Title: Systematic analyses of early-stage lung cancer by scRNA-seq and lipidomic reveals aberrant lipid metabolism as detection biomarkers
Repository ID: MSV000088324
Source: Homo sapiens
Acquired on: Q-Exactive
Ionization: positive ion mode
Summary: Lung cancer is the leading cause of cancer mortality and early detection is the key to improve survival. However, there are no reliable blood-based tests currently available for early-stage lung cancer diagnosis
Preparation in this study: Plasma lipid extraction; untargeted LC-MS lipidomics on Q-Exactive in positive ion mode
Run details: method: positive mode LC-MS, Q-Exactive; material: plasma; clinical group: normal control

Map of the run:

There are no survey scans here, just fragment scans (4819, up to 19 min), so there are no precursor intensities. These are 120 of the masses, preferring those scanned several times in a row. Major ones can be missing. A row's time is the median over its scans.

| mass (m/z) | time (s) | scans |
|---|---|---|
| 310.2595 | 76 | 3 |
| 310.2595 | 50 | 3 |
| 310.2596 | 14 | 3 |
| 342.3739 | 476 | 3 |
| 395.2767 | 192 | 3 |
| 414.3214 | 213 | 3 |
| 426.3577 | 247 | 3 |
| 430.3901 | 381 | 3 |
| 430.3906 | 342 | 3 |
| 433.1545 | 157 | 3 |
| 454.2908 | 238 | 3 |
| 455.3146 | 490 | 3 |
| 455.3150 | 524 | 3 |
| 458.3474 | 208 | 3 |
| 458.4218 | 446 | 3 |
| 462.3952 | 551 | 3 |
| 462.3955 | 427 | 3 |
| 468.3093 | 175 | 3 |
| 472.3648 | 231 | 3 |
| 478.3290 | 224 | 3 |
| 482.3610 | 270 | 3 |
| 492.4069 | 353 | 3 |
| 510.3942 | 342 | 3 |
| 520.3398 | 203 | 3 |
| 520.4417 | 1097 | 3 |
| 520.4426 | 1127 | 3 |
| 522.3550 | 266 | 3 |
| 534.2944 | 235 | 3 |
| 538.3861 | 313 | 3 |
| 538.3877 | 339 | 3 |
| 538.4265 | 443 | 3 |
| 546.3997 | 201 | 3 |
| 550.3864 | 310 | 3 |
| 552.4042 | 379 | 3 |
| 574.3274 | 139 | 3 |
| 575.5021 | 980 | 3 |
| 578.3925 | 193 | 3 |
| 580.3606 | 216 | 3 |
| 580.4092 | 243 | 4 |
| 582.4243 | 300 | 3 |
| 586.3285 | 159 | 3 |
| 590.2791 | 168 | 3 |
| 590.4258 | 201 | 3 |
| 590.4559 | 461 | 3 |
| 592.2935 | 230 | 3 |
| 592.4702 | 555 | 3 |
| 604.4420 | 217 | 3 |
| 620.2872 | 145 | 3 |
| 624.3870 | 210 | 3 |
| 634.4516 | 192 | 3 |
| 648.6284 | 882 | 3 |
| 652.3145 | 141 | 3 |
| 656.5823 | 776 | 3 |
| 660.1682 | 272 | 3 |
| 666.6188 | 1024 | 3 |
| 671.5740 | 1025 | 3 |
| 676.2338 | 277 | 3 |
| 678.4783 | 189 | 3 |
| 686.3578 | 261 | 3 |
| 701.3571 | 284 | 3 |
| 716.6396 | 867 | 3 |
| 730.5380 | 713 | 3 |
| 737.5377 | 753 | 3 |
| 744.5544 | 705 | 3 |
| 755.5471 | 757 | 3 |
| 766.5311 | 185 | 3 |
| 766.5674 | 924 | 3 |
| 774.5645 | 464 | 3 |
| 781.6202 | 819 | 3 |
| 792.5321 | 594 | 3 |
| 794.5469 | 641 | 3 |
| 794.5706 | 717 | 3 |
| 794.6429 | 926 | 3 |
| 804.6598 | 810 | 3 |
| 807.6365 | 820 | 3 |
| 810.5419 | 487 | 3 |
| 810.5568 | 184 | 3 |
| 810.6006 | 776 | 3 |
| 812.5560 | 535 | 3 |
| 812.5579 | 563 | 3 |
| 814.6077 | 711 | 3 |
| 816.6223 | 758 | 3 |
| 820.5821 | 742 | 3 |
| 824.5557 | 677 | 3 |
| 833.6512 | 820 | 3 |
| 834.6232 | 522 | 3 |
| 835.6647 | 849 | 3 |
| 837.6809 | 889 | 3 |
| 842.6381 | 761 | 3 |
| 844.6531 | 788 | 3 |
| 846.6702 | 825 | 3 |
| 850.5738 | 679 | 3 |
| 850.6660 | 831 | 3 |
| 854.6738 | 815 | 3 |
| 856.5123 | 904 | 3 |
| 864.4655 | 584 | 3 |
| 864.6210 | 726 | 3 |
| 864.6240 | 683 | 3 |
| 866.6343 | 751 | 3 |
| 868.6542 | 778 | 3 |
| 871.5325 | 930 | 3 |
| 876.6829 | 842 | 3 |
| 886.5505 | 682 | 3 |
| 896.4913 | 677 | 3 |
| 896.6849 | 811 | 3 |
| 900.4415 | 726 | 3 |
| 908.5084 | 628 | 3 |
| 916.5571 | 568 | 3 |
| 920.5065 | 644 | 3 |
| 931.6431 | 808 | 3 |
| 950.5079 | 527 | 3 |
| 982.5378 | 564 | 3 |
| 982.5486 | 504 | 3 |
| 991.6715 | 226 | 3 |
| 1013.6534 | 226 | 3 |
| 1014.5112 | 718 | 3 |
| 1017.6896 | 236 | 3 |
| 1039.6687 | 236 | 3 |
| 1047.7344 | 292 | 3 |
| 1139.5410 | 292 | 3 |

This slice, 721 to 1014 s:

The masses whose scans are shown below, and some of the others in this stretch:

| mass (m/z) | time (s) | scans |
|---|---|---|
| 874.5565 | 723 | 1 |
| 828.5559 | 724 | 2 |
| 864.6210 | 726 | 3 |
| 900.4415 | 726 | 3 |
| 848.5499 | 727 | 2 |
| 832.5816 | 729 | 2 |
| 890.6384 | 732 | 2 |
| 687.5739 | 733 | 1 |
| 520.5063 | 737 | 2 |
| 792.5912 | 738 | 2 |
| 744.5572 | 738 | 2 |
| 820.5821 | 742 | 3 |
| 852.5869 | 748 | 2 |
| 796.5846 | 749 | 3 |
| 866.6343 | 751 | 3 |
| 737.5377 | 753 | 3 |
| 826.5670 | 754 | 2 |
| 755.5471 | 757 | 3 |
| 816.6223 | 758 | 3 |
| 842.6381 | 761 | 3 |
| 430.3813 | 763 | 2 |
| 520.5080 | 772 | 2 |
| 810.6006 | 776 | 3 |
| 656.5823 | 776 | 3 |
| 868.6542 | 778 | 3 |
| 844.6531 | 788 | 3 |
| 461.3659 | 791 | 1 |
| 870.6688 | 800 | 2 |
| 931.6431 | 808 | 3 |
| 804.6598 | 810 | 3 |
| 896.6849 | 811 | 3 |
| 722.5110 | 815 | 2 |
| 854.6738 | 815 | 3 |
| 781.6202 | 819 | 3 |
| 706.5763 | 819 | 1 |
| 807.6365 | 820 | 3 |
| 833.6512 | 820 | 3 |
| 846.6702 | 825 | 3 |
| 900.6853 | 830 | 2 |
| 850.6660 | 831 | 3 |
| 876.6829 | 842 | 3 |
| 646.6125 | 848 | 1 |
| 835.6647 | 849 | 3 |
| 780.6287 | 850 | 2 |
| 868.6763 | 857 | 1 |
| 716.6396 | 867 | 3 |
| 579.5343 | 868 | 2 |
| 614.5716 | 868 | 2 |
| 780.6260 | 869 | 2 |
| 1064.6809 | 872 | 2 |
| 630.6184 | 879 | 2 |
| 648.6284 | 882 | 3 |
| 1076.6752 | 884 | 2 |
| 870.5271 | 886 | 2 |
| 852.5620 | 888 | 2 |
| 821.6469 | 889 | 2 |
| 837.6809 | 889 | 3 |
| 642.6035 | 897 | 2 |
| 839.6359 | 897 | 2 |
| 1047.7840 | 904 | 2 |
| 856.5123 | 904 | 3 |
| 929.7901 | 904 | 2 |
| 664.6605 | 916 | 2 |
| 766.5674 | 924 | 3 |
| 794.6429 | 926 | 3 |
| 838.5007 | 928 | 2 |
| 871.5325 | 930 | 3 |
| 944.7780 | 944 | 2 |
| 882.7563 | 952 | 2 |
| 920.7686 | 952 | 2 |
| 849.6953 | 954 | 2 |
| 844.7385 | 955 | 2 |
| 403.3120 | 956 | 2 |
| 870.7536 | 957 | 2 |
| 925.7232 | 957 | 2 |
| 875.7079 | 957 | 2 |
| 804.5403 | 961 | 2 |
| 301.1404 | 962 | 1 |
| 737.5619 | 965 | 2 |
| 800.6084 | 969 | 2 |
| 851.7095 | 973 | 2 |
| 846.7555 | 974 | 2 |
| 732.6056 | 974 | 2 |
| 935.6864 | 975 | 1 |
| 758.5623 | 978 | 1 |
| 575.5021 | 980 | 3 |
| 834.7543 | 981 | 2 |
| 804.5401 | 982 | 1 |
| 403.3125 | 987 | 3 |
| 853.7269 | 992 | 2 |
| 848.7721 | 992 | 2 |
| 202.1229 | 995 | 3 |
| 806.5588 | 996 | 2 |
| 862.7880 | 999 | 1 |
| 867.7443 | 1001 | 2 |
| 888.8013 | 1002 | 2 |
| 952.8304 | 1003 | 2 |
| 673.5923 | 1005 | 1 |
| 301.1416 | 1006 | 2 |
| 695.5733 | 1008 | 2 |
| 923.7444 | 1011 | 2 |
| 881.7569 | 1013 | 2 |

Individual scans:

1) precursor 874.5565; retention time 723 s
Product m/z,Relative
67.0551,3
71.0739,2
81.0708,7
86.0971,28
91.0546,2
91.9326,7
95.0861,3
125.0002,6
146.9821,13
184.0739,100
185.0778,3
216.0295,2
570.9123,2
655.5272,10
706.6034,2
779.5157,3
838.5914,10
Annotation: Composition C47H82NNaO10P+; not identified further. Another ion of the same compound would help confirm this. Estimated probability 0.93.
Assigned peaks:
m/z 81.0708 C6H9+
m/z 86.0971 C5H12N+
m/z 146.9821 C2H5NaO4P+

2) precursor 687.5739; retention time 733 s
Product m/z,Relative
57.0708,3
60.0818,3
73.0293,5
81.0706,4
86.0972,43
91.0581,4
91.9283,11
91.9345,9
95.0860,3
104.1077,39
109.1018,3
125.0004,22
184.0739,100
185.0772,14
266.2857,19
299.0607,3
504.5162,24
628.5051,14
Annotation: Likely the lipid SM 34:0;O2 (C39H81N2O6P, [M+H-H2O]+). Estimated probability 0.80.
Assigned peaks:
m/z 73.0293 C3H5O2+
m/z 81.0706 C6H9+
m/z 86.0972 C5H12N+
m/z 104.1077 C5H14NO+
m/z 125.0004 C2H6O4P+
m/z 266.2857 C18H36N+
m/z 504.5162 C34H66NO+

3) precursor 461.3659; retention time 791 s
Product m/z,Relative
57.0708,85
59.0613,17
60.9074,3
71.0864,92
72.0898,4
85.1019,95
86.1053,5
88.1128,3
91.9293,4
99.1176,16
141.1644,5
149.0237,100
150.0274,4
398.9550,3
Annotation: [M+H]+ of C29H48O4; a weak lead is CC(C)CCCCCCCCOC(=O)c1ccccc1C(=O)OCCCCCCCC(C)C or something close to it. Estimated probability 0.51. Class: Benzene and substituted derivatives.
Assigned peaks:
m/z 57.0708 C4H9+
m/z 71.0864 C5H11+
m/z 85.1019 C6H13+
m/z 99.1176 C7H15+
m/z 141.1644 C10H21+
m/z 149.0237 C8H5O3+
Candidates for C29H48O4 [M+H]+, with the chance of each:
CC(C)CCCCCCCCOC(=O)c1ccccc1C(=O)OCCCCCCCC(C)C 0.11
1-O-decyl 2-O-undecyl benzene-1,2-dicarboxylate, CCCCCCCCCCCOC(=O)c1ccccc1C(=O)OCCCCCCCCCC 0.08
CC(C)CCCCCCCCCCOC(=O)c1ccccc1C(=O)OCCCCCC(C)C 0.05
1-O-decyl 2-O-(9-methyldecyl) benzene-1,2-dicarboxylate, CCCCCCCCCCOC(=O)c1ccccc1C(=O)OCCCCCCCCC(C)C 0.04
2-O-(8-methylnonyl) 1-O-undecyl benzene-1,2-dicarboxylate, CCCCCCCCCCCOC(=O)c1ccccc1C(=O)OCCCCCCCC(C)C 0.03
not listed 0.69

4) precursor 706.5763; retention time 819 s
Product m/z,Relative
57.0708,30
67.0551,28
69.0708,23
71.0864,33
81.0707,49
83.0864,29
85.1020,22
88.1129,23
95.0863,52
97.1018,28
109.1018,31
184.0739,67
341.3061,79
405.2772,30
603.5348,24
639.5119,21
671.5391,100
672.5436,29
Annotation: Level 3: PC O-31:0 | C39H80NO7P | [M+H]+.
Assigned peaks:
m/z 57.0708 C4H9+
m/z 67.0551 C5H7+
m/z 69.0708 C5H9+
m/z 71.0864 C5H11+
m/z 81.0707 C6H9+
m/z 83.0864 C6H11+
m/z 85.1020 C6H13+
m/z 88.1129 C5H14N+
m/z 95.0863 C7H11+
m/z 97.1018 C7H13+
m/z 109.1018 C8H13+
m/z 341.3061 C21H41O3+
m/z 405.2772 C21H42O5P+
m/z 603.5348 C39H71O4+
m/z 639.5119 C38H72O5P+
m/z 671.5391 C39H76O6P+

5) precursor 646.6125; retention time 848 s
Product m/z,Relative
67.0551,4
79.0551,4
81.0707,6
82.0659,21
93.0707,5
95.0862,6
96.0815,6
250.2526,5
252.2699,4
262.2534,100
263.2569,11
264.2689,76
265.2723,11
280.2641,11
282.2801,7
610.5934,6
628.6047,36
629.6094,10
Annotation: Fragments are those of a ceramide. Mass fits Cer 42:3;O2, C42H79NO3, as [M+H]+.
Assigned peaks:
m/z 67.0551 C5H7+
m/z 79.0551 C6H7+
m/z 81.0707 C6H9+
m/z 82.0659 C5H8N+
m/z 93.0707 C7H9+
m/z 95.0862 C7H11+
m/z 96.0815 C6H10N+
m/z 252.2699 C17H34N+
m/z 262.2534 C18H32N+
m/z 264.2689 C18H34N+
m/z 280.2641 C18H34NO+
m/z 282.2801 C18H36NO+
m/z 610.5934 C42H76NO+
m/z 628.6047 C42H78NO2+

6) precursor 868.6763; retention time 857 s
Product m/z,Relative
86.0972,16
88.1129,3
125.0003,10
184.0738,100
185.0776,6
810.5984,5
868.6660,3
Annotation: phosphatidylcholine; PC 42:3; C50H94NO8P; [M+H]+.
Assigned peaks:
m/z 86.0972 C5H12N+
m/z 125.0003 C2H6O4P+

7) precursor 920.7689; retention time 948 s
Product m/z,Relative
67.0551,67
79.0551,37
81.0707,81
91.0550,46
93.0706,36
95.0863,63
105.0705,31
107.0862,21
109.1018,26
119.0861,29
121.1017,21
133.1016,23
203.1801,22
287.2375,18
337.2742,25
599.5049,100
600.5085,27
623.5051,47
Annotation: Lipid: TG 56:8 (C59H98O6, [M+NH4]+). Sum composition; the individual chains are not resolved.
Assigned peaks:
m/z 67.0551 C5H7+
m/z 79.0551 C6H7+
m/z 81.0707 C6H9+
m/z 91.0550 C7H7+
m/z 93.0706 C7H9+
m/z 95.0863 C7H11+
m/z 105.0705 C8H9+
m/z 107.0862 C8H11+
m/z 109.1018 C8H13+
m/z 119.0861 C9H11+
m/z 121.1017 C9H13+
m/z 133.1016 C10H13+
m/z 203.1801 C15H23+
m/z 287.2375 C20H31O+
m/z 337.2742 C21H37O3+
m/z 599.5049 C39H67O4+
m/z 623.5051 C41H67O4+

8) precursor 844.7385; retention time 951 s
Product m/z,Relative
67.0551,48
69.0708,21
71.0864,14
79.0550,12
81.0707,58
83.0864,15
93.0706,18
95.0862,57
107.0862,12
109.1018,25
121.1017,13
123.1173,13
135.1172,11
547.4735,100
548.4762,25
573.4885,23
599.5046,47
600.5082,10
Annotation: Lipid: TG 50:4 (C53H94O6, [M+NH4]+).
Assigned peaks:
m/z 67.0551 C5H7+
m/z 69.0708 C5H9+
m/z 71.0864 C5H11+
m/z 79.0550 C6H7+
m/z 81.0707 C6H9+
m/z 83.0864 C6H11+
m/z 93.0706 C7H9+
m/z 95.0862 C7H11+
m/z 107.0862 C8H11+
m/z 109.1018 C8H13+
m/z 121.1017 C9H13+
m/z 123.1173 C9H15+
m/z 135.1172 C10H15+
m/z 547.4735 C35H63O4+
m/z 573.4885 C37H65O4+
m/z 599.5046 C39H67O4+

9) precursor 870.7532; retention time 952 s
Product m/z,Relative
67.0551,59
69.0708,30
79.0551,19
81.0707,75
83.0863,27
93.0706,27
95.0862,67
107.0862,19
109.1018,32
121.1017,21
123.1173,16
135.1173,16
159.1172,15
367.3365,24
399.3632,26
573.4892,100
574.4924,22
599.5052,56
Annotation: Lipid: TG 52:5 (C55H96O6, [M+NH4]+).
Assigned peaks:
m/z 67.0551 C5H7+
m/z 69.0708 C5H9+
m/z 79.0551 C6H7+
m/z 81.0707 C6H9+
m/z 83.0863 C6H11+
m/z 93.0706 C7H9+
m/z 95.0862 C7H11+
m/z 107.0862 C8H11+
m/z 109.1018 C8H13+
m/z 121.1017 C9H13+
m/z 123.1173 C9H15+
m/z 135.1173 C10H15+
m/z 159.1172 C12H15+
m/z 367.3365 C27H43+
m/z 399.3632 C28H47O+
m/z 573.4892 C37H65O4+
m/z 599.5052 C39H67O4+

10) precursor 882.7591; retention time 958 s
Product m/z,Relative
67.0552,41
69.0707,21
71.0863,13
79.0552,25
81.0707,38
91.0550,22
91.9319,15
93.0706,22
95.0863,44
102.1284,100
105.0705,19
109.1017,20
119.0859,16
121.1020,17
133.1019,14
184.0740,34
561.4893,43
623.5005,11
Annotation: Low-mass fragments fit 133.1019 C10H13+, 121.1020 C9H13+, 119.0859 C9H11+, 109.1017 C8H13+, 105.0705 C8H9+, 102.1284 C6H16N+, 95.0863 C7H11+, 93.0706 C7H9+, 91.0550 C7H7+, 81.0707 C6H9+, 79.0552 C6H7+, 71.0863 C5H11+, 69.0707 C5H9+, 67.0552 C5H7+.

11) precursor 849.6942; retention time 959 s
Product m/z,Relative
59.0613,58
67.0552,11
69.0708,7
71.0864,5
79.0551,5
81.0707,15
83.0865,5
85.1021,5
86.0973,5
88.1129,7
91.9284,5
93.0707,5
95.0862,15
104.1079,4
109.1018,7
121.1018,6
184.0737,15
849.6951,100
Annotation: Elutes with scan 8, and the two masses fit one molecule, C53H94O6, as [M+NH4]+ there and [M+Na]+ here. The ion is then C53H94NaO6+.
Assigned peaks:
m/z 67.0552 C5H7+
m/z 69.0708 C5H9+
m/z 71.0864 C5H11+
m/z 79.0551 C6H7+
m/z 81.0707 C6H9+
m/z 83.0865 C6H11+
m/z 85.1021 C6H13+
m/z 93.0707 C7H9+
m/z 95.0862 C7H11+
m/z 109.1018 C8H13+
m/z 121.1018 C9H13+
m/z 849.6951 C53H94NaO6+ precursor

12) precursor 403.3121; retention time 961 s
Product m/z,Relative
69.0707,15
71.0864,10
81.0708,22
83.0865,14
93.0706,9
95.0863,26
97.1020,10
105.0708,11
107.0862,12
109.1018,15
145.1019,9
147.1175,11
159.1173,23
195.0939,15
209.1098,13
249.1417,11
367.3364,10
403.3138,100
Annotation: Losses from the precursor: HCl to 367.3364. Low-mass fragments fit 159.1173 C12H15+, 147.1175 C11H15+, 145.1019 C11H13+, 109.1018 C8H13+, 107.0862 C8H11+, 105.0708 C8H9+, 97.1020 C7H13+, 95.0863 C7H11+, 93.0706 C7H9+, 83.0865 C6H11+, 81.0708 C6H9+, 71.0864 C5H11+, 69.0707 C5H9+. Ranked ion formulas (unconfirmed): C28H39N2+ 0.17.

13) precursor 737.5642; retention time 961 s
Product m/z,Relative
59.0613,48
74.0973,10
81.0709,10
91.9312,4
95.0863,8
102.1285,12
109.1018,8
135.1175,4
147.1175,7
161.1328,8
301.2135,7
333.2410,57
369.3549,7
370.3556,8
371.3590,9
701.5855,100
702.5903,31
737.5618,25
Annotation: Low-mass fragments fit 147.1175 C11H15+, 109.1018 C8H13+, 102.1285 C6H16N+, 95.0863 C7H11+, 81.0709 C6H9+, 74.0973 C4H12N+, 59.0613 C2H7N2+.

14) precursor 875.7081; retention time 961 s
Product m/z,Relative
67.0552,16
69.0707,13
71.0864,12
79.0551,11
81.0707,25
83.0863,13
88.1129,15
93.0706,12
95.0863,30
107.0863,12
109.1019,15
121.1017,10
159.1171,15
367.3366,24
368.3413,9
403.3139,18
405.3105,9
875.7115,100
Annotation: Comes out with scan 9, and the two masses fit one molecule, C55H96O6, as [M+NH4]+ there and [M+Na]+ here. That would make the ion C55H96NaO6+.
Assigned peaks:
m/z 67.0552 C5H7+
m/z 69.0707 C5H9+
m/z 71.0864 C5H11+
m/z 79.0551 C6H7+
m/z 81.0707 C6H9+
m/z 83.0863 C6H11+
m/z 93.0706 C7H9+
m/z 95.0863 C7H11+
m/z 107.0863 C8H11+
m/z 109.1019 C8H13+
m/z 121.1017 C9H13+
m/z 159.1171 C12H15+
m/z 875.7115 C55H96NaO6+ precursor

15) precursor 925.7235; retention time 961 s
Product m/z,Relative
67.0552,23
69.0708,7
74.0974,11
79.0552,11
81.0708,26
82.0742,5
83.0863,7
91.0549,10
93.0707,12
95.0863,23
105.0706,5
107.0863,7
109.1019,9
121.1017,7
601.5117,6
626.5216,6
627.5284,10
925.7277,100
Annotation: This mass peaks at the same time as that of scan 7, and the two masses fit one molecule, C59H98O6, as [M+NH4]+ there and [M+Na]+ here. That would make the ion C59H98NaO6+.
Assigned peaks:
m/z 67.0552 C5H7+
m/z 69.0708 C5H9+
m/z 79.0552 C6H7+
m/z 81.0708 C6H9+
m/z 83.0863 C6H11+
m/z 91.0549 C7H7+
m/z 93.0707 C7H9+
m/z 95.0863 C7H11+
m/z 105.0706 C8H9+
m/z 107.0863 C8H11+
m/z 109.1019 C8H13+
m/z 121.1017 C9H13+
m/z 925.7277 C59H98NaO6+ precursor

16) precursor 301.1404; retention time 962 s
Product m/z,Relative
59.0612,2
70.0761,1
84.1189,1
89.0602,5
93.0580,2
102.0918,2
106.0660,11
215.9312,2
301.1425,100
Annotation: Tentative composition C16H22NaO4+. A better scan would help confirm this.

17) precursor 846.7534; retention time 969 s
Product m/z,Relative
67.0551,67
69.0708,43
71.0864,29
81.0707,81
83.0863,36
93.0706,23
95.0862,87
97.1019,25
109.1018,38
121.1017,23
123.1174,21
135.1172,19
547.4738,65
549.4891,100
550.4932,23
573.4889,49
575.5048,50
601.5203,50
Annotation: [M+NH4]+ of TG 50:3, C53H96O6 (rule-based lipid annotation).
Assigned peaks:
m/z 67.0551 C5H7+
m/z 69.0708 C5H9+
m/z 71.0864 C5H11+
m/z 81.0707 C6H9+
m/z 83.0863 C6H11+
m/z 93.0706 C7H9+
m/z 95.0862 C7H11+
m/z 97.1019 C7H13+
m/z 109.1018 C8H13+
m/z 121.1017 C9H13+
m/z 123.1174 C9H15+
m/z 135.1172 C10H15+
m/z 547.4738 C35H63O4+
m/z 549.4891 C35H65O4+
m/z 573.4889 C37H65O4+
m/z 575.5048 C37H67O4+
m/z 601.5203 C39H69O4+

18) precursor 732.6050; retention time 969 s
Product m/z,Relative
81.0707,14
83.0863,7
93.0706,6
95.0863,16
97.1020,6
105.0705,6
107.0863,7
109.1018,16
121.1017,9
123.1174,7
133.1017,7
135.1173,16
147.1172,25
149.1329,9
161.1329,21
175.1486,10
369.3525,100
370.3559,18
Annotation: Low-mass fragments fit 161.1329 C12H17+, 149.1329 C11H17+, 147.1172 C11H15+, 135.1173 C10H15+, 133.1017 C10H13+, 123.1174 C9H15+, 121.1017 C9H13+, 109.1018 C8H13+, 107.0863 C8H11+, 105.0705 C8H9+, 97.1020 C7H13+, 95.0863 C7H11+, 93.0706 C7H9+, 83.0863 C6H11+, 81.0707 C6H9+.

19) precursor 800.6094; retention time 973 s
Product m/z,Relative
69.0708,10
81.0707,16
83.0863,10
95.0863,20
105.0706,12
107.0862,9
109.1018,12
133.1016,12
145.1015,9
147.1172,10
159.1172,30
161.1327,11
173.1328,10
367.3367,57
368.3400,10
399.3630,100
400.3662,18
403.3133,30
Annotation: Low-mass fragments fit 159.1172 C12H15+, 147.1172 C11H15+, 145.1015 C11H13+, 133.1016 C10H13+, 109.1018 C8H13+, 107.0862 C8H11+, 105.0706 C8H9+, 95.0863 C7H11+, 83.0863 C6H11+, 81.0707 C6H9+, 69.0708 C5H9+.

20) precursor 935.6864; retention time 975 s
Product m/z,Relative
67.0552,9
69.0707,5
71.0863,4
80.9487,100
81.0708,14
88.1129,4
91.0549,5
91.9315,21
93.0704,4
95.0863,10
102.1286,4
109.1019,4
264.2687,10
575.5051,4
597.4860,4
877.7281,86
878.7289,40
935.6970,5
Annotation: Low-mass fragments fit 95.0863 C7H11+, 81.0708 C6H9+, 67.0552 C5H7+.

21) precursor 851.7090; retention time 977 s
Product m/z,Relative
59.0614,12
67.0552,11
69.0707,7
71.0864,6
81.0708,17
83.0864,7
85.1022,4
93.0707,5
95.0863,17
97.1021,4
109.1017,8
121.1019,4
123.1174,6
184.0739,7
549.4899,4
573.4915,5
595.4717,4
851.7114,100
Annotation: Elutes with scan 17, and together they fit one molecule, C53H96O6, as [M+NH4]+ there and [M+Na]+ here. Going by this scan only: Low-mass fragments fit 123.1174 C9H15+, 121.1019 C9H13+, 109.1017 C8H13+, 97.1021 C7H13+, 95.0863 C7H11+, 93.0707 C7H9+, 85.1022 C6H13+, 83.0864 C6H11+, 81.0708 C6H9+, 71.0864 C5H11+, 69.0707 C5H9+, 67.0552 C5H7+, 59.0614 C2H7N2+.

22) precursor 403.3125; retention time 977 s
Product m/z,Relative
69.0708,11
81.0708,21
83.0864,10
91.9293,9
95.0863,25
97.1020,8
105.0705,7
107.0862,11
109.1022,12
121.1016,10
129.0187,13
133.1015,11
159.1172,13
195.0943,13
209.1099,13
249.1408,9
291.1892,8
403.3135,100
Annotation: Low-mass fragments fit 159.1172 C12H15+, 133.1015 C10H13+, 121.1016 C9H13+, 109.1022 C8H13+, 107.0862 C8H11+, 105.0705 C8H9+, 97.1020 C7H13+, 95.0863 C7H11+, 83.0864 C6H11+, 81.0708 C6H9+, 69.0708 C5H9+. Ranked ion formulas (unconfirmed): C28H39N2+ 0.10.

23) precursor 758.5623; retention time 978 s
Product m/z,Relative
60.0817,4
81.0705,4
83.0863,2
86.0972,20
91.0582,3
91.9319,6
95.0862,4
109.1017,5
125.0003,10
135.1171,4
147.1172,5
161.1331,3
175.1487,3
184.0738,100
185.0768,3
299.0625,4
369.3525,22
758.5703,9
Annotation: Low-mass fragments fit 147.1172 C11H15+, 86.0972 C5H12N+.

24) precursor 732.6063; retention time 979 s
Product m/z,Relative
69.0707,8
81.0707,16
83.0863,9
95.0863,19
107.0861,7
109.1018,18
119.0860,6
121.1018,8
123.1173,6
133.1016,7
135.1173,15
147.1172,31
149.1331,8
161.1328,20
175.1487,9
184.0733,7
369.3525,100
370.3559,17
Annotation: Low-mass fragments fit 149.1331 C11H17+, 147.1172 C11H15+, 135.1173 C10H15+, 133.1016 C10H13+, 123.1173 C9H15+, 121.1018 C9H13+, 119.0860 C9H11+, 109.1018 C8H13+, 107.0861 C8H11+, 95.0863 C7H11+, 83.0863 C6H11+, 81.0707 C6H9+, 69.0707 C5H9+.

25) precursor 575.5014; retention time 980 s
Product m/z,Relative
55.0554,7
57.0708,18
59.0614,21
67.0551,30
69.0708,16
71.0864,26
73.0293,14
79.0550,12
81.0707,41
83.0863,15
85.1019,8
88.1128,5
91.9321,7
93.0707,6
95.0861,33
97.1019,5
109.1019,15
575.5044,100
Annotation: Tentative composition C37H67O4+. This spectrum alone may not be enough to confirm it. Estimated probability 0.63.
Assigned peaks:
m/z 55.0554 C4H7+
m/z 57.0708 C4H9+
m/z 67.0551 C5H7+
m/z 69.0708 C5H9+
m/z 71.0864 C5H11+
m/z 73.0293 C3H5O2+
m/z 79.0550 C6H7+
m/z 81.0707 C6H9+
m/z 83.0863 C6H11+
m/z 85.1019 C6H13+
m/z 93.0707 C7H9+
m/z 95.0861 C7H11+
m/z 97.1019 C7H13+
m/z 109.1019 C8H13+
m/z 575.5044 C37H67O4+ precursor

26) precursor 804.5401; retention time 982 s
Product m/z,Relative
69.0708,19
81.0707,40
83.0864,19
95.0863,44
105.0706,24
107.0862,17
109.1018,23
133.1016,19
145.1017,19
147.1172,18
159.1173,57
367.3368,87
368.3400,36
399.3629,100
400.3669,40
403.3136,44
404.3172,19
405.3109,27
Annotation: Low-mass fragments fit 159.1173 C12H15+, 147.1172 C11H15+, 145.1017 C11H13+, 133.1016 C10H13+, 109.1018 C8H13+, 107.0862 C8H11+, 105.0706 C8H9+, 95.0863 C7H11+, 83.0864 C6H11+, 81.0707 C6H9+, 69.0708 C5H9+.

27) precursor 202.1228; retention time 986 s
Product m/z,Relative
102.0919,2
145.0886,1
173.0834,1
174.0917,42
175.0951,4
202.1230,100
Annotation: [M+H]+ of C13H15NO; best candidate, uncertain: 6-ethoxy-2,4-dimethylquinoline, CCOc1ccc2nc(C)cc(C)c2c1. Estimated probability 0.66.
Assigned peaks:
m/z 174.0917 C11H12NO+
m/z 202.1230 C13H16NO+ precursor
Candidates for C13H15NO [M+H]+, with the chance of each:
6-ethoxy-2,4-dimethylquinoline, CCOc1ccc2nc(C)cc(C)c2c1 0.66
not listed 0.34

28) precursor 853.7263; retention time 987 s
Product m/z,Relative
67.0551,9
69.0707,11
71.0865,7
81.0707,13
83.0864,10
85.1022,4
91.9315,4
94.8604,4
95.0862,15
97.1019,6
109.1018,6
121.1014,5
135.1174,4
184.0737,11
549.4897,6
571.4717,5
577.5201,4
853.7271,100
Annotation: Low-mass fragments fit 135.1174 C10H15+, 121.1014 C9H13+, 109.1018 C8H13+, 97.1019 C7H13+, 95.0862 C7H11+, 85.1022 C6H13+, 83.0864 C6H11+, 81.0707 C6H9+, 71.0865 C5H11+, 69.0707 C5H9+, 67.0551 C5H7+.

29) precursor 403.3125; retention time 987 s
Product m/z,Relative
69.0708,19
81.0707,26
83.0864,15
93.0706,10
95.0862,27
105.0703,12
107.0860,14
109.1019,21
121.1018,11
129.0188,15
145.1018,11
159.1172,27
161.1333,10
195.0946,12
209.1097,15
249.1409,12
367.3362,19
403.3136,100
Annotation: Losses from the precursor: HCl to 367.3362. Low-mass fragments fit 161.1333 C12H17+, 145.1018 C11H13+, 121.1018 C9H13+, 109.1019 C8H13+, 107.0860 C8H11+, 105.0703 C8H9+, 95.0862 C7H11+, 93.0706 C7H9+, 83.0864 C6H11+, 81.0707 C6H9+, 69.0708 C5H9+.

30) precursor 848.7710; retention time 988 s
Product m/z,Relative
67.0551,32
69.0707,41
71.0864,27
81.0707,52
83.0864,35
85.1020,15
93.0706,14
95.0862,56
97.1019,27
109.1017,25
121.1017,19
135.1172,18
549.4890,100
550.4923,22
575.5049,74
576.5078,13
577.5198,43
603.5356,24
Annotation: [M+NH4]+ of TG 50:2, C53H98O6 (rule-based lipid annotation).
Assigned peaks:
m/z 67.0551 C5H7+
m/z 69.0707 C5H9+
m/z 71.0864 C5H11+
m/z 81.0707 C6H9+
m/z 83.0864 C6H11+
m/z 85.1020 C6H13+
m/z 93.0706 C7H9+
m/z 95.0862 C7H11+
m/z 97.1019 C7H13+
m/z 109.1017 C8H13+
m/z 121.1017 C9H13+
m/z 135.1172 C10H15+
m/z 549.4890 C35H65O4+
m/z 575.5049 C37H67O4+
m/z 577.5198 C37H69O4+
m/z 603.5356 C39H71O4+

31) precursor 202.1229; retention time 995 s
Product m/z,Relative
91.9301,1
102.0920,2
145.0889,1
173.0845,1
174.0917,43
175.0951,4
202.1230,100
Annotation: [M+H]+ of C13H15NO; best candidate, uncertain: 6-ethoxy-2,4-dimethylquinoline, CCOc1ccc2nc(C)cc(C)c2c1. Estimated probability 0.66.
Assigned peaks:
m/z 102.0920 C5H12NO+
m/z 174.0917 C11H12NO+
m/z 202.1230 C13H16NO+ precursor
Candidates for C13H15NO [M+H]+, with the chance of each:
6-ethoxy-2,4-dimethylquinoline, CCOc1ccc2nc(C)cc(C)c2c1 0.66
not listed 0.34

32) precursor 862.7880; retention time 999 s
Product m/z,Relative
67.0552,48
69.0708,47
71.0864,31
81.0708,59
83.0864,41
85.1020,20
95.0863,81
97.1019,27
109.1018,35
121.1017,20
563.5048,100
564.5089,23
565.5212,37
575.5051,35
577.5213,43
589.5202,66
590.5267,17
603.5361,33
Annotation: [M+NH4]+ of TG 51:2, C54H100O6 (rule-based lipid annotation).
Assigned peaks:
m/z 67.0552 C5H7+
m/z 69.0708 C5H9+
m/z 71.0864 C5H11+
m/z 81.0708 C6H9+
m/z 83.0864 C6H11+
m/z 85.1020 C6H13+
m/z 95.0863 C7H11+
m/z 97.1019 C7H13+
m/z 109.1018 C8H13+
m/z 121.1017 C9H13+
m/z 563.5048 C36H67O4+
m/z 565.5212 C36H69O4+
m/z 575.5051 C37H67O4+
m/z 577.5213 C37H69O4+
m/z 589.5202 C38H69O4+
m/z 590.5267 C38H70O4+•
m/z 603.5361 C39H71O4+

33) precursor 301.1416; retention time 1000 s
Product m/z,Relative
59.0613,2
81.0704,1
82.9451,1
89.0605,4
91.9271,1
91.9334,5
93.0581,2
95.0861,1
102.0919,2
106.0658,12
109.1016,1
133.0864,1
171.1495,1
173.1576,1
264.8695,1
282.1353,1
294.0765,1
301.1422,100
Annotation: Tentative composition C16H22NaO4+. A better scan would help confirm this.

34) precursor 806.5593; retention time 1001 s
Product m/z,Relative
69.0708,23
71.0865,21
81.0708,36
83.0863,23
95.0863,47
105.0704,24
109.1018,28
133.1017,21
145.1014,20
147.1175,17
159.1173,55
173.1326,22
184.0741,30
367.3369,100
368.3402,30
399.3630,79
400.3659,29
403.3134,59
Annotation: Low-mass fragments fit 159.1173 C12H15+, 147.1175 C11H15+, 145.1014 C11H13+, 133.1017 C10H13+, 109.1018 C8H13+, 105.0704 C8H9+, 95.0863 C7H11+, 83.0863 C6H11+, 81.0708 C6H9+, 71.0865 C5H11+, 69.0708 C5H9+.

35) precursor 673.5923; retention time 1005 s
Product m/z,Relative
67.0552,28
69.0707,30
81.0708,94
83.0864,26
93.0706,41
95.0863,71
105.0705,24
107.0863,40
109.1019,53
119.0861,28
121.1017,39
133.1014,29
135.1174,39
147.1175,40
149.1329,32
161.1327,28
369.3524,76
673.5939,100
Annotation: Likely the lipid CE 20:4 (C47H76O2, [M+H]+). Estimated probability 0.84.
Assigned peaks:
m/z 67.0552 C5H7+
m/z 69.0707 C5H9+
m/z 81.0708 C6H9+
m/z 83.0864 C6H11+
m/z 93.0706 C7H9+
m/z 95.0863 C7H11+
m/z 105.0705 C8H9+
m/z 107.0863 C8H11+
m/z 109.1019 C8H13+
m/z 119.0861 C9H11+
m/z 121.1017 C9H13+
m/z 133.1014 C10H13+
m/z 135.1174 C10H15+
m/z 147.1175 C11H15+
m/z 149.1329 C11H17+
m/z 161.1327 C12H17+
m/z 369.3524 C27H45+
m/z 673.5939 C47H77O2+ precursor

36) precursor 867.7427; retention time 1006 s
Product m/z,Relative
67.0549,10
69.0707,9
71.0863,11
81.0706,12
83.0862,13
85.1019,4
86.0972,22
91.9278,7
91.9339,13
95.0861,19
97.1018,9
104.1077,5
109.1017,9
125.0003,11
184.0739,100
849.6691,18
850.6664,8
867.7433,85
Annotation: Appears at about the same time as scan 32, and together they fit one molecule, C54H100O6, as [M+NH4]+ there and [M+Na]+ here. Without that clue: Low-mass fragments fit 109.1017 C8H13+, 104.1077 C5H14NO+, 97.1018 C7H13+, 95.0861 C7H11+, 86.0972 C5H12N+, 83.0862 C6H11+, 81.0706 C6H9+, 71.0863 C5H11+, 69.0707 C5H9+, 67.0549 C5H7+.

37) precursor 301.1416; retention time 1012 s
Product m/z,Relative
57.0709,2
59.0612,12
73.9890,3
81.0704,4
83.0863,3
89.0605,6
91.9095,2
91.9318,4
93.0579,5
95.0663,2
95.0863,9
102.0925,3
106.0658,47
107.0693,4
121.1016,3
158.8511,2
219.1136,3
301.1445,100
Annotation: Tentative composition C16H22NaO4+. A better scan would help confirm this.

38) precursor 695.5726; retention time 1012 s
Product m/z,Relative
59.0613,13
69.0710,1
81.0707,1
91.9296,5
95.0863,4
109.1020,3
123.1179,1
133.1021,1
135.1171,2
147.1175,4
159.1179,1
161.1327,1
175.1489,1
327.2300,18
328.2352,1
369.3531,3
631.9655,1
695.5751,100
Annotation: Comes out with scan 35, and the two masses fit one molecule, C47H76O2, as [M+H]+ there and [M+Na]+ here. Tentatively the lipid CE 20:4 (C47H76O2, [M+Na]+). Estimated probability 0.62.
Assigned peaks:
m/z 69.0710 C5H9+
m/z 81.0707 C6H9+
m/z 95.0863 C7H11+
m/z 109.1020 C8H13+
m/z 123.1179 C9H15+
m/z 133.1021 C10H13+
m/z 135.1171 C10H15+
m/z 147.1175 C11H15+
m/z 159.1179 C12H15+
m/z 161.1327 C12H17+
m/z 175.1489 C13H19+
m/z 327.2300 C20H32NaO2+
m/z 695.5751 C47H76NaO2+ precursor

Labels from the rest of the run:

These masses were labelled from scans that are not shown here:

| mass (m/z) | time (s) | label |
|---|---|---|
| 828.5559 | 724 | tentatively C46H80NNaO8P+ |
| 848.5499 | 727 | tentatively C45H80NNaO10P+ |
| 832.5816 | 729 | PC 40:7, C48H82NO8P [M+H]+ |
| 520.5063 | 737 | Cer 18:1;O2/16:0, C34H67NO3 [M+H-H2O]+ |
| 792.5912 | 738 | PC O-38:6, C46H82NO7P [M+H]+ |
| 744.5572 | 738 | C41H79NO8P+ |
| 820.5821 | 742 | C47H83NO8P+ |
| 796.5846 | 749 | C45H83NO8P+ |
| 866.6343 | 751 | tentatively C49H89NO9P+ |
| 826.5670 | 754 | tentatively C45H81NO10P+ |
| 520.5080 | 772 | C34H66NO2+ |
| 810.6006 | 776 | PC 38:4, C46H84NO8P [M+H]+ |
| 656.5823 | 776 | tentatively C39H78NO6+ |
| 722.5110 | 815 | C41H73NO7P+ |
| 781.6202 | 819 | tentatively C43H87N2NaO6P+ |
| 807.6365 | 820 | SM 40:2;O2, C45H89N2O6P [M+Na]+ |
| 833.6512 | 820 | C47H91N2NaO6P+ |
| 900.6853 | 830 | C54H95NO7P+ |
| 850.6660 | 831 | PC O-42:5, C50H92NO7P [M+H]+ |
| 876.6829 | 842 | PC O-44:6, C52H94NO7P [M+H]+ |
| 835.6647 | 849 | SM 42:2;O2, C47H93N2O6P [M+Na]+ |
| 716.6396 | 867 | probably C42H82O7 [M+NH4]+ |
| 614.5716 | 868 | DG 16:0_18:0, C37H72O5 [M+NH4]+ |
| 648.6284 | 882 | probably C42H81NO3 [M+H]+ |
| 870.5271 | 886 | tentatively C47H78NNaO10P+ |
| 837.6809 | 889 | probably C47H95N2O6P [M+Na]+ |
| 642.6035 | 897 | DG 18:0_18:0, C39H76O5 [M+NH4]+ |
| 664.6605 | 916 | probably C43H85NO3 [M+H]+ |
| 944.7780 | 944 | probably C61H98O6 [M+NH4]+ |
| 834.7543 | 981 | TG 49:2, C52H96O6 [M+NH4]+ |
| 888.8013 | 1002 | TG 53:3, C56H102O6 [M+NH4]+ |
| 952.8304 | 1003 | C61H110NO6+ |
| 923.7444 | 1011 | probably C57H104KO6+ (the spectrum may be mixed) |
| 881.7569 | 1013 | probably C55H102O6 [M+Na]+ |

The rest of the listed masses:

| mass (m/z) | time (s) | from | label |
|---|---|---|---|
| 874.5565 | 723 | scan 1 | probably C47H82NNaO10P+ |
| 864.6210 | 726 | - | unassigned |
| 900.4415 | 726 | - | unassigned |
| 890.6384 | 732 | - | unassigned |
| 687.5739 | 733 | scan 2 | likely SM 34:0;O2, C39H81N2O6P [M+H-H2O]+ |
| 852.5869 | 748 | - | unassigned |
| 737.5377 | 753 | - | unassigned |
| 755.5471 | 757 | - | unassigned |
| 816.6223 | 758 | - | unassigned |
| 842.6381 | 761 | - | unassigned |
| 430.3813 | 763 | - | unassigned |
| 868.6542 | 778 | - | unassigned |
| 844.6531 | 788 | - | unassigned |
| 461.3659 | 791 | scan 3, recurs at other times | tentatively CC(C)CCCCCCCCOC(=O)c1ccccc1C(=O)OCCCCCCCC(C)C or an isomer, C29H48O4 [M+H]+, usually a lab contaminant (perhaps background, or a peak's tail) |
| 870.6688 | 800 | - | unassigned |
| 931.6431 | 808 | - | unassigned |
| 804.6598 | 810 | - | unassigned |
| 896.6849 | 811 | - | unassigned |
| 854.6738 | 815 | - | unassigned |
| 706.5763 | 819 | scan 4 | PC O-31:0, C39H80NO7P [M+H]+ |
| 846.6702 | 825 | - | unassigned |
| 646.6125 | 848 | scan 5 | Cer 42:3;O2, C42H79NO3 [M+H]+ |
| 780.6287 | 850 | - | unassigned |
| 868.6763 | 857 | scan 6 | PC 42:3, C50H94NO8P [M+H]+ |
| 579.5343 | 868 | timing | probably [M+H-H2O]+ of the molecule that gives 614.5716 (DG 16:0_18:0) |
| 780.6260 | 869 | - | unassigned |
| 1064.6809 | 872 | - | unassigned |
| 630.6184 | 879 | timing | probably [M+H-H2O]+ of the molecule that gives 648.6284 (C42H81NO3) |
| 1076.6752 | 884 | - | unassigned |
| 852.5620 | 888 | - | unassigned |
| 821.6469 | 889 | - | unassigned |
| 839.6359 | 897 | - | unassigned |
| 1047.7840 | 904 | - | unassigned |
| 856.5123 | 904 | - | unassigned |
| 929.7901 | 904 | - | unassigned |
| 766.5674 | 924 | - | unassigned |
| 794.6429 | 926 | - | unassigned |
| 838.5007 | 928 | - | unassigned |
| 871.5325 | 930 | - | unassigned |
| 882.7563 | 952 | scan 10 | unassigned |
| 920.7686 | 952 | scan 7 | TG 56:8, C59H98O6 [M+NH4]+ |
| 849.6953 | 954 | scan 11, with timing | probably [M+Na]+ of the molecule that gives 844.7385 (TG 50:4) |
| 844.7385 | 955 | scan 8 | TG 50:4, C53H94O6 [M+NH4]+ |
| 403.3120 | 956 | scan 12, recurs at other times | unassigned (perhaps background, or a peak's tail) |
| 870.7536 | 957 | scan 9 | TG 52:5, C55H96O6 [M+NH4]+ |
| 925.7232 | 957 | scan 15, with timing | probably [M+Na]+ of the molecule that gives 920.7686 (TG 56:8) |
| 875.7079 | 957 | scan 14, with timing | probably [M+Na]+ of the molecule that gives 870.7536 (TG 52:5) |
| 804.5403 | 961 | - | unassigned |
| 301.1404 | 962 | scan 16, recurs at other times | tentatively C16H22NaO4+ (perhaps background, or a peak's tail) |
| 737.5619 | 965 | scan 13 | unassigned |
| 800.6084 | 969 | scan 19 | unassigned |
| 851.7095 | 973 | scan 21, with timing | probably [M+Na]+ of the molecule that gives 846.7555 (TG 50:3) |
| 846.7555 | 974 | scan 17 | TG 50:3, C53H96O6 [M+NH4]+ |
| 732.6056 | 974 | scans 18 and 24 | unassigned |
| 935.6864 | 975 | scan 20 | unassigned |
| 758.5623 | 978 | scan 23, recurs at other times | unassigned (perhaps background, or a peak's tail) |
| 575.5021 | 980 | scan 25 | tentatively C37H67O4+ |
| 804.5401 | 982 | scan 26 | unassigned |
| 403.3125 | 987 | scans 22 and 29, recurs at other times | unassigned (perhaps background, or a peak's tail) |
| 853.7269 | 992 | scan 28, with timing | probably [M+Na]+ of the molecule that gives 848.7721 (TG 50:2) |
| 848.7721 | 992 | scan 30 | TG 50:2, C53H98O6 [M+NH4]+ |
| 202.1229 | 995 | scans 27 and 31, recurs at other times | tentatively 6-ethoxy-2,4-dimethylquinoline, C13H15NO [M+H]+ (perhaps background, or a peak's tail) |
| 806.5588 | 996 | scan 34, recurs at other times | unassigned (perhaps background, or a peak's tail) |
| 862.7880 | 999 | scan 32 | TG 51:2, C54H100O6 [M+NH4]+ |
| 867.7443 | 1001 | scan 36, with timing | probably [M+Na]+ of the molecule that gives 862.7880 (TG 51:2) |
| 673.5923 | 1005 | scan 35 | likely CE 20:4, C47H76O2 [M+H]+ |
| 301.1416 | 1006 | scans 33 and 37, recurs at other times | tentatively C16H22NaO4+ (perhaps background, or a peak's tail) |
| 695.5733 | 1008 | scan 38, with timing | probably [M+Na]+ of the molecule that gives 673.5923 (likely CE 20:4) |

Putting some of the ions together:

- At 868 s, 2 masses probably come from one molecule, DG 16:0_18:0 (C37H72O5): 614.5716 [M+NH4]+ and 579.5343 [M+H-H2O]+.
- At 882 s, 2 masses probably come from one molecule, C42H81NO3: 648.6284 [M+H]+ and 630.6184 [M+H-H2O]+.
- At 952 s, 2 masses probably come from one molecule, TG 56:8 (C59H98O6): 920.7686 [M+NH4]+ and 925.7232 [M+Na]+.
- At 955 s, 2 masses probably come from one molecule, TG 50:4 (C53H94O6): 844.7385 [M+NH4]+ and 849.6953 [M+Na]+.
- At 957 s, 2 masses probably come from one molecule, TG 52:5 (C55H96O6): 870.7536 [M+NH4]+ and 875.7079 [M+Na]+.
- At 974 s, 2 masses probably come from one molecule, TG 50:3 (C53H96O6): 846.7555 [M+NH4]+ and 851.7095 [M+Na]+.
- At 992 s, 2 masses probably come from one molecule, TG 50:2 (C53H98O6): 848.7721 [M+NH4]+ and 853.7269 [M+Na]+.
- At 999 s, 2 masses probably come from one molecule, TG 51:2 (C54H100O6): 862.7880 [M+NH4]+ and 867.7443 [M+Na]+.
- At 1005 s, 2 masses probably come from one molecule, likely CE 20:4 (C47H76O2): 673.5923 [M+H]+ and 695.5733 [M+Na]+.